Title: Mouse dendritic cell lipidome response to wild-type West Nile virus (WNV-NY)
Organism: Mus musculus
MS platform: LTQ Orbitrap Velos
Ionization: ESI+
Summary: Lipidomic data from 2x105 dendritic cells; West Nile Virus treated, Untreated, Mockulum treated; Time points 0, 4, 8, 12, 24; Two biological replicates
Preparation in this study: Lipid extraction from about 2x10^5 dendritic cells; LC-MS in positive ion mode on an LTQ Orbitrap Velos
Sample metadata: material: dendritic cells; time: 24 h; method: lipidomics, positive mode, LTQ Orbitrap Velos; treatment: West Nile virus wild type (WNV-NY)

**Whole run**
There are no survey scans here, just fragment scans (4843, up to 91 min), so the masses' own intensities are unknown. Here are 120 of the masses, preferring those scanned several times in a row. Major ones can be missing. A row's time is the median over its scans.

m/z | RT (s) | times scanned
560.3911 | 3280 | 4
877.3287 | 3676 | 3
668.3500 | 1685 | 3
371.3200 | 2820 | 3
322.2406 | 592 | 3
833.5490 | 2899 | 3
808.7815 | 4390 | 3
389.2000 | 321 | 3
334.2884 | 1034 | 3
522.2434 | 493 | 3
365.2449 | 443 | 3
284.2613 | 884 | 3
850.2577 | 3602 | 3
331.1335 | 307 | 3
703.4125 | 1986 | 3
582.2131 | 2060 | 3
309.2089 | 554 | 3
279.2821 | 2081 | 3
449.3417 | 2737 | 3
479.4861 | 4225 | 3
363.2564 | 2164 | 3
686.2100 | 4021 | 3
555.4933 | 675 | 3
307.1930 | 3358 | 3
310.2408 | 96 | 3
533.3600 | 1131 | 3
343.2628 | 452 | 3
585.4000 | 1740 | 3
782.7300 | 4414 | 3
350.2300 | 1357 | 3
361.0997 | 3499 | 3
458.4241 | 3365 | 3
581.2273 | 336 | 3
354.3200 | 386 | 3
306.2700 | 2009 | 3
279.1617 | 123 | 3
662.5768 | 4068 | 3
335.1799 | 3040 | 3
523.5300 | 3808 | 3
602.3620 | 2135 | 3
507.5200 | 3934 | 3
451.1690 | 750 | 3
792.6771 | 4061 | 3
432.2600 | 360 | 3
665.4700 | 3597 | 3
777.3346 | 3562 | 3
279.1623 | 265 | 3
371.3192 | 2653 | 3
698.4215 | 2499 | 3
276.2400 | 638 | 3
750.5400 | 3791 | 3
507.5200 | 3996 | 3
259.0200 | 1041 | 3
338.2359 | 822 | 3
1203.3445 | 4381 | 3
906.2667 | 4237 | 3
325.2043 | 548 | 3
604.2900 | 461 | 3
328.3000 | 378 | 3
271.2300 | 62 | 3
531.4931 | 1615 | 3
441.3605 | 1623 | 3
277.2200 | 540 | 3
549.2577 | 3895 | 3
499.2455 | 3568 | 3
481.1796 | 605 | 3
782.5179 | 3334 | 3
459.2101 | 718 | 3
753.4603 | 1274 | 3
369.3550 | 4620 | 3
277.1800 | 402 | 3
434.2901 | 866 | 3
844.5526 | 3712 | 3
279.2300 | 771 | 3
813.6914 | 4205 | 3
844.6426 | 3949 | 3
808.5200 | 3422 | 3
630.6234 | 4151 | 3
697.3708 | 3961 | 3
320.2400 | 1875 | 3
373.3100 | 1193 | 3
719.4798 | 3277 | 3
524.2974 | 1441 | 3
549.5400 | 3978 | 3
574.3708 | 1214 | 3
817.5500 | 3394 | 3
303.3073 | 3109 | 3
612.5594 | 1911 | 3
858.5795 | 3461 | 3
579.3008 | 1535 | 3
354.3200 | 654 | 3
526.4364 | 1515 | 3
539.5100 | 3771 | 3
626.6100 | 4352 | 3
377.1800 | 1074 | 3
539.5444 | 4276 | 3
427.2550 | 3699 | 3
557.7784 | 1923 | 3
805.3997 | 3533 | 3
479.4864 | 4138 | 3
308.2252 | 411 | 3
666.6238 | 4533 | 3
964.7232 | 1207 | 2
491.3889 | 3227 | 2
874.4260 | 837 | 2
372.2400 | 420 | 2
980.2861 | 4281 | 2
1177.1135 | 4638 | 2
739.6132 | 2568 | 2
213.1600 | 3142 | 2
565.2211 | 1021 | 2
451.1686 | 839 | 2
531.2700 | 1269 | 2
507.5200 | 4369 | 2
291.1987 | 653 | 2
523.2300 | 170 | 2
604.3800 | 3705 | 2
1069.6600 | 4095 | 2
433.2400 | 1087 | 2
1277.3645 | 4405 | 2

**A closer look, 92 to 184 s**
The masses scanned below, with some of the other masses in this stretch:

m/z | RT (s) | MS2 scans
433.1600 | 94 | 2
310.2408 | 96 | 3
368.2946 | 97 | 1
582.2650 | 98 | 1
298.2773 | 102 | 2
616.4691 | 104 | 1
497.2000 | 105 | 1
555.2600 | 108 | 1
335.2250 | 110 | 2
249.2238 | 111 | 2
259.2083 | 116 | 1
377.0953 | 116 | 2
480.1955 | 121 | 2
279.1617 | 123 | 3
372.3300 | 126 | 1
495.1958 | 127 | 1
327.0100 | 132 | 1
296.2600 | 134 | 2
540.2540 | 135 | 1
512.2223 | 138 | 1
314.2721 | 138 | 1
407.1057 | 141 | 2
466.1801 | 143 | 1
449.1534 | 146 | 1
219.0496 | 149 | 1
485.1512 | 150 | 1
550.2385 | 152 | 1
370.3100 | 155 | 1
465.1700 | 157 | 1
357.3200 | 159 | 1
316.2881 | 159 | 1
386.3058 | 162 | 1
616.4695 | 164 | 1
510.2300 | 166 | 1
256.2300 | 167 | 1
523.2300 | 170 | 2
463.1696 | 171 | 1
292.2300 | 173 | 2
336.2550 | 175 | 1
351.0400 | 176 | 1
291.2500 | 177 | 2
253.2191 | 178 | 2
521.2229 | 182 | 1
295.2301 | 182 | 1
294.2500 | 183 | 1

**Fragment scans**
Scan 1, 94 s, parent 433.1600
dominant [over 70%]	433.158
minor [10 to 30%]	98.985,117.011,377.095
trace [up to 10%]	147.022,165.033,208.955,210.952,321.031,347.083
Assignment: Tentative composition C19H31O7P2+.
Possible structures for C19H30O7P2 [M+H]+ (probability): CC(C)(C)c1ccc(OP2(=O)OCC3(COP(=O)(O)C3)CO2)c(C(C)(C)C)c1 (in silico): 0.16 | none of these: 0.84
Annotated peaks: 433.158 = C19H31O7P2+ precursor | 377.095 = C15H23O7P2+ (C4H8 lost) | 347.083 = C14H21O6P2+ (C5H10O lost) | 321.031 = C11H15O7P2+ (C8H16 lost) | 165.033 = C5H10O4P+ | 147.022 = C5H8O3P+ | 98.985 = H4O4P+

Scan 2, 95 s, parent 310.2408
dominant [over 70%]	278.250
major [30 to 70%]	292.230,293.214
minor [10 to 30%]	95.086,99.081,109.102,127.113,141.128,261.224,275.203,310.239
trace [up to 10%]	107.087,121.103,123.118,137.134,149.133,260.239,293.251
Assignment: Ion formula C18H32NO3+; adduct and structure open.
Annotated peaks: 310.239 = C18H32NO3+ precursor | 293.214 = C18H29O3+ (NH3 lost) | 292.230 = C18H30NO2+ (H2O lost) | 275.203 = C18H27O2+ (H2O + NH3 lost) | 149.133 = C11H17+ (C7H15NO3 lost) | 141.128 = C9H17O+ (C9H15NO2 lost) | 137.134 = C10H17+ (C8H15NO3 lost) | 127.113 = C8H15O+ (C10H17NO2 lost) | 123.118 = C9H15+ (C9H17NO3 lost) | 121.103 = C9H13+ (C9H19NO3 lost) | 109.102 = C8H13+ | 107.087 = C8H11+ | 99.081 = C6H11O+ | 95.086 = C7H11+

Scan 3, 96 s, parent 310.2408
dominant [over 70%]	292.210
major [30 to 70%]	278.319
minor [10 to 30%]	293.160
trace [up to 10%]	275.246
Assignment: Tentative composition C18H32NO3+. Another ion of the same compound would help confirm this. Much of the strong signal is not assigned to this ion.

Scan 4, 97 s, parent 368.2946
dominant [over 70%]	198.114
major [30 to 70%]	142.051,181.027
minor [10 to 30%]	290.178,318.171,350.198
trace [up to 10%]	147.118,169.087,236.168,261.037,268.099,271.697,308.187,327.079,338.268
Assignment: Low-mass fragments fit 147.118 C11H15+, 142.051 C6H8NO3+.

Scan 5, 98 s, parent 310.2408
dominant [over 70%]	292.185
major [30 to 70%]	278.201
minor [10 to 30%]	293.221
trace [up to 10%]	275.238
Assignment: Ion formula C18H32NO3+; adduct and structure open. This scan alone may not settle the call. Much of the strong signal is not assigned to this ion.

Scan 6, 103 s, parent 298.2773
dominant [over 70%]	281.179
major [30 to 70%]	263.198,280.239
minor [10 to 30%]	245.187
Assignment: Tentative composition C18H36NO2+. Much of the strong signal is not assigned to this ion.

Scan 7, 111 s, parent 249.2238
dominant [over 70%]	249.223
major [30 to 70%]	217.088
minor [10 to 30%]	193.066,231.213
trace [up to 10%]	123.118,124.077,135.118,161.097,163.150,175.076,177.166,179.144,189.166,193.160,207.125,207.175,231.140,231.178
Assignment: Tentative composition C17H29O+. This scan alone may not settle the call.

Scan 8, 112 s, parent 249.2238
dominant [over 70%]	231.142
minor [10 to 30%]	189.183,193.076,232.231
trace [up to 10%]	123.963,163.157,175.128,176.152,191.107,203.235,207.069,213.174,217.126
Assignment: Tentative composition C17H29O+. This scan alone may not settle the call. Much of the strong signal is not assigned to this ion.

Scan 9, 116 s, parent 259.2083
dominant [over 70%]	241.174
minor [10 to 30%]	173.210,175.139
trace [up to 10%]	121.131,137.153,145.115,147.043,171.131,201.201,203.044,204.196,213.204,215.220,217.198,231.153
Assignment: Tentative composition C18H27O+. This scan alone may not settle the call. Much of the strong signal is not assigned to this ion.

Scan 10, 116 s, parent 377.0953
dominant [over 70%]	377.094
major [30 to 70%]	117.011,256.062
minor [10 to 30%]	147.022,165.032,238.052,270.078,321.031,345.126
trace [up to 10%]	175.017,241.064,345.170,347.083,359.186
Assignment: Reads as calcium adduct ion (CaC17H21O7+).

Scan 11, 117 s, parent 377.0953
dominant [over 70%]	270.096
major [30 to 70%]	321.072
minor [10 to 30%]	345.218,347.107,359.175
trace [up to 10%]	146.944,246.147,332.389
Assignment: Reads as calcium adduct ion (CaC17H21O7+). This scan alone may not settle the call.

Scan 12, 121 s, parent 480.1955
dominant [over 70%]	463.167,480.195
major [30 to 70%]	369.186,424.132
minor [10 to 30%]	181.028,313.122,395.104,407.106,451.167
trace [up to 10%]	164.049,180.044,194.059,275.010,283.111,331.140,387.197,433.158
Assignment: Neutral losses: NH3 to 463.167, C4H8 to 424.132.

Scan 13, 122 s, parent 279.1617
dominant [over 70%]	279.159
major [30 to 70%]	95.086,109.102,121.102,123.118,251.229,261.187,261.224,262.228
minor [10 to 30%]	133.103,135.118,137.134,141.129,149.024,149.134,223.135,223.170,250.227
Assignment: Tentative composition C16H23O4+.
Annotated peaks: 279.159 = C16H23O4+ precursor | 223.170 = C14H23O2+ (C2O2 lost) | 223.135 = C13H19O3+ (C3H4O lost) | 149.134 = C11H17+ (C5H6O4 lost) | 149.024 = C8H5O3+ (C8H18O lost) | 141.129 = C9H17O+ (C7H6O3 lost) | 137.134 = C10H17+ (C6H6O4 lost) | 135.118 = C10H15+ (C6H8O4 lost) | 133.103 = C10H13+ (C6H10O4 lost) | 123.118 = C9H15+ (C7H8O4 lost) | 121.102 = C9H13+ (C7H10O4 lost) | 109.102 = C8H13+ (C8H10O4 lost) | 95.086 = C7H11+ (C9H12O4 lost)

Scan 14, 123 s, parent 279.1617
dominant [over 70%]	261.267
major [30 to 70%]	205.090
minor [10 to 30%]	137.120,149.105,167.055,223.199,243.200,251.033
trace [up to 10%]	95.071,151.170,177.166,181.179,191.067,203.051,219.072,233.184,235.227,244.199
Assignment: Tentative composition C16H23O4+. This scan alone may not settle the call. Much of the strong signal is not assigned to this ion.

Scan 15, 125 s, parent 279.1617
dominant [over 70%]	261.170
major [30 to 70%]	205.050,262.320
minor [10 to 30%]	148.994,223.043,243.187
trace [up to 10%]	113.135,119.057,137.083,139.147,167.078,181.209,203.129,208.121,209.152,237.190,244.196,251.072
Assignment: Tentative composition C16H23O4+. This scan alone may not settle the call. Much of the strong signal is not assigned to this ion.

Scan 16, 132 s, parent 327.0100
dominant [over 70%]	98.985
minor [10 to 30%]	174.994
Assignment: Tentative composition C9H19Cl3O4P+. Likely class: Organic phosphoric acids and derivatives.

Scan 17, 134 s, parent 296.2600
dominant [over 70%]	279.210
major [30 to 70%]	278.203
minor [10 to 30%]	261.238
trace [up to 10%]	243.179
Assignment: Ion formula C18H34NO2+; adduct and structure open. This scan alone may not settle the call. Much of the strong signal is not assigned to this ion.

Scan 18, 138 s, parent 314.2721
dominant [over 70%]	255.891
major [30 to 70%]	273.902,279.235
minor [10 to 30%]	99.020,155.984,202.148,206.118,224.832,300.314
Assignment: Tentative composition C18H36NO3+.

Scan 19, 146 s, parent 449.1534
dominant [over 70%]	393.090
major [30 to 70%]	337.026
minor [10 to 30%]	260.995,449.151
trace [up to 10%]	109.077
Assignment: Tentative composition C19H31O8P2+. This scan alone may not settle the call.
Possible structures for C19H30O8P2 [M+H]+ (probability): CC(C)(C)c1ccc(OP2(=O)OCC3(COP(=O)(O)OC3)CO2)c(C(C)(C)C)c1: 0.32 | none of these: 0.68
Annotated peaks: 449.151 = C19H31O8P2+ precursor | 393.090 = C15H23O8P2+ (C4H8 lost) | 337.026 = C11H15O8P2+ (C8H16 lost) | 260.995 = C5H11O8P2+ (C14H20 lost)

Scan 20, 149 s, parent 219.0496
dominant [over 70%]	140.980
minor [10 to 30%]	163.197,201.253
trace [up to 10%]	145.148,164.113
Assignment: Tentative composition C6H12NaO7+.

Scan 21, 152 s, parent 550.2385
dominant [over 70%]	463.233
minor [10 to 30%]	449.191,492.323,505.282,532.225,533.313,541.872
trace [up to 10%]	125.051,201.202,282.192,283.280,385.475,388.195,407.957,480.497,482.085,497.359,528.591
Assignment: Candidate ion formulas, none certain: C33H32N3O5+ 0.35.

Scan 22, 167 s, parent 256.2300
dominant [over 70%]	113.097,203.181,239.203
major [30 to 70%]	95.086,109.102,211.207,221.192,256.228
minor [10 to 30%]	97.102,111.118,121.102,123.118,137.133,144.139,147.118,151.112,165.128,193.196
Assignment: Ion formula C15H30NO2+; adduct and structure open.
Annotated peaks: 256.228 = C15H30NO2+ precursor | 239.203 = C15H27O2+ (NH3 lost) | 221.192 = C15H25O+ (H2O + NH3 lost) | 211.207 = C14H27O+ (CH3NO lost) | 203.181 = C15H23+ (2 H2O + NH3 lost) | 193.196 = C14H25+ (CH5NO2 lost) | 144.139 = C8H18NO+ (C7H12O lost) | 137.133 = C10H17+ (C5H13NO2 lost) | 123.118 = C9H15+ (C6H15NO2 lost) | 121.102 = C9H13+ | 113.097 = C7H13O+ (C8H17NO lost) | 111.118 = C8H15+ (C7H15NO2 lost) | 109.102 = C8H13+ (C7H17NO2 lost) | 97.102 = C7H13+ (C8H17NO2 lost) | 95.086 = C7H11+ (C8H19NO2 lost)

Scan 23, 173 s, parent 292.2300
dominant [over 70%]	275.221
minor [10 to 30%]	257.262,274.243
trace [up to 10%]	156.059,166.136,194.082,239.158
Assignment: Tentative composition C18H30NO2+. Much of the strong signal is not assigned to this ion.

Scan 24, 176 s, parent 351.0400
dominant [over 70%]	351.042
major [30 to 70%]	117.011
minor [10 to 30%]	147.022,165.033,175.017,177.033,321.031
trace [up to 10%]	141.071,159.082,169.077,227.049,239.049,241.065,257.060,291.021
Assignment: Reads as calcium adduct ion (CaC14H15O8+).

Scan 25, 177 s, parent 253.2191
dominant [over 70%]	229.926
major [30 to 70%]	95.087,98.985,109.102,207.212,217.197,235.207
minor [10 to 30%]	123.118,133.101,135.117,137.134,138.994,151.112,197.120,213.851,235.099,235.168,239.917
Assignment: Neutral losses: 2 H2O to 217.197, CH2O2 to 207.212. Low-mass fragments fit 137.134 C10H17+, 123.118 C9H15+, 95.087 C7H11+.

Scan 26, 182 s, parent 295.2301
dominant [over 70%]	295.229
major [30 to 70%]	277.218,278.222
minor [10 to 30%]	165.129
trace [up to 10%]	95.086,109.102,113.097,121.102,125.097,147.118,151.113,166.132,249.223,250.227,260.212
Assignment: Ion C18H31O3+, likely [M+H]+ of C18H30O3; structure open.

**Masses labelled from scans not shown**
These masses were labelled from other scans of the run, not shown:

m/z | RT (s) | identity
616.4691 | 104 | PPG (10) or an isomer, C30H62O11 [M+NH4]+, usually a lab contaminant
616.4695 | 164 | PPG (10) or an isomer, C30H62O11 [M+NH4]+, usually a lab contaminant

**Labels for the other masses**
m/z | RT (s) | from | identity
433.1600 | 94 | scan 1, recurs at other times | tentatively C19H31O7P2+ (perhaps background, or a peak's tail)
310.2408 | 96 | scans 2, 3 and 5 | C18H32NO3+
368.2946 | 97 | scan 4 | unassigned
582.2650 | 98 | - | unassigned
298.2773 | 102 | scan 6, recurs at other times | tentatively C18H36NO2+ (the spectrum may be mixed) (perhaps background, or a peak's tail)
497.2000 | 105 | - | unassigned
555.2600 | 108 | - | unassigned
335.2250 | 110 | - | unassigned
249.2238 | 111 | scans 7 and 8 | tentatively C17H29O+
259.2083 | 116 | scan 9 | tentatively C18H27O+ (the spectrum may be mixed)
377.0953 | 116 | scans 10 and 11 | probably a calcium adduct ion
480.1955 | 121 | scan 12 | unassigned
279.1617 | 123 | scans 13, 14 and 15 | tentatively C16H23O4+
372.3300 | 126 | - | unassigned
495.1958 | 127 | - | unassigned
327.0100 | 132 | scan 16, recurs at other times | tentatively C9H19Cl3O4P+ (perhaps background, or a peak's tail)
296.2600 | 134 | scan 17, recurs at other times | probably C18H34NO2+ (the spectrum may be mixed) (perhaps background, or a peak's tail)
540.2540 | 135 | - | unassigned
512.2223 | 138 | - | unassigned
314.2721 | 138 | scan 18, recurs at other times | tentatively C18H36NO3+ (perhaps background, or a peak's tail)
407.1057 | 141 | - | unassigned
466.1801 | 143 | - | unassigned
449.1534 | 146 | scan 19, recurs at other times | tentatively C19H31O8P2+ (perhaps background, or a peak's tail)
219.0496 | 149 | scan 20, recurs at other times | tentatively C6H12NaO7+ (perhaps background, or a peak's tail)
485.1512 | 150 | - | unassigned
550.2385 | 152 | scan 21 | unassigned
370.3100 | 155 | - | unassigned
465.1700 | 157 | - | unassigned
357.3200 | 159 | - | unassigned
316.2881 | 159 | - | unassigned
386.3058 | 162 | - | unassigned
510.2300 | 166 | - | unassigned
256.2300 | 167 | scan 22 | C15H30NO2+
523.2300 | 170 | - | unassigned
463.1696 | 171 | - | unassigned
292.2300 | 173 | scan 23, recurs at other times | tentatively C18H30NO2+ (the spectrum may be mixed) (perhaps background, or a peak's tail)
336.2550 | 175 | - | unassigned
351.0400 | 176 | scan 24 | probably a calcium adduct ion
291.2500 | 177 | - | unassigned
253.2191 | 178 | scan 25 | unassigned
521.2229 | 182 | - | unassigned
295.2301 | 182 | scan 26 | probably C18H30O3 [M+H]+
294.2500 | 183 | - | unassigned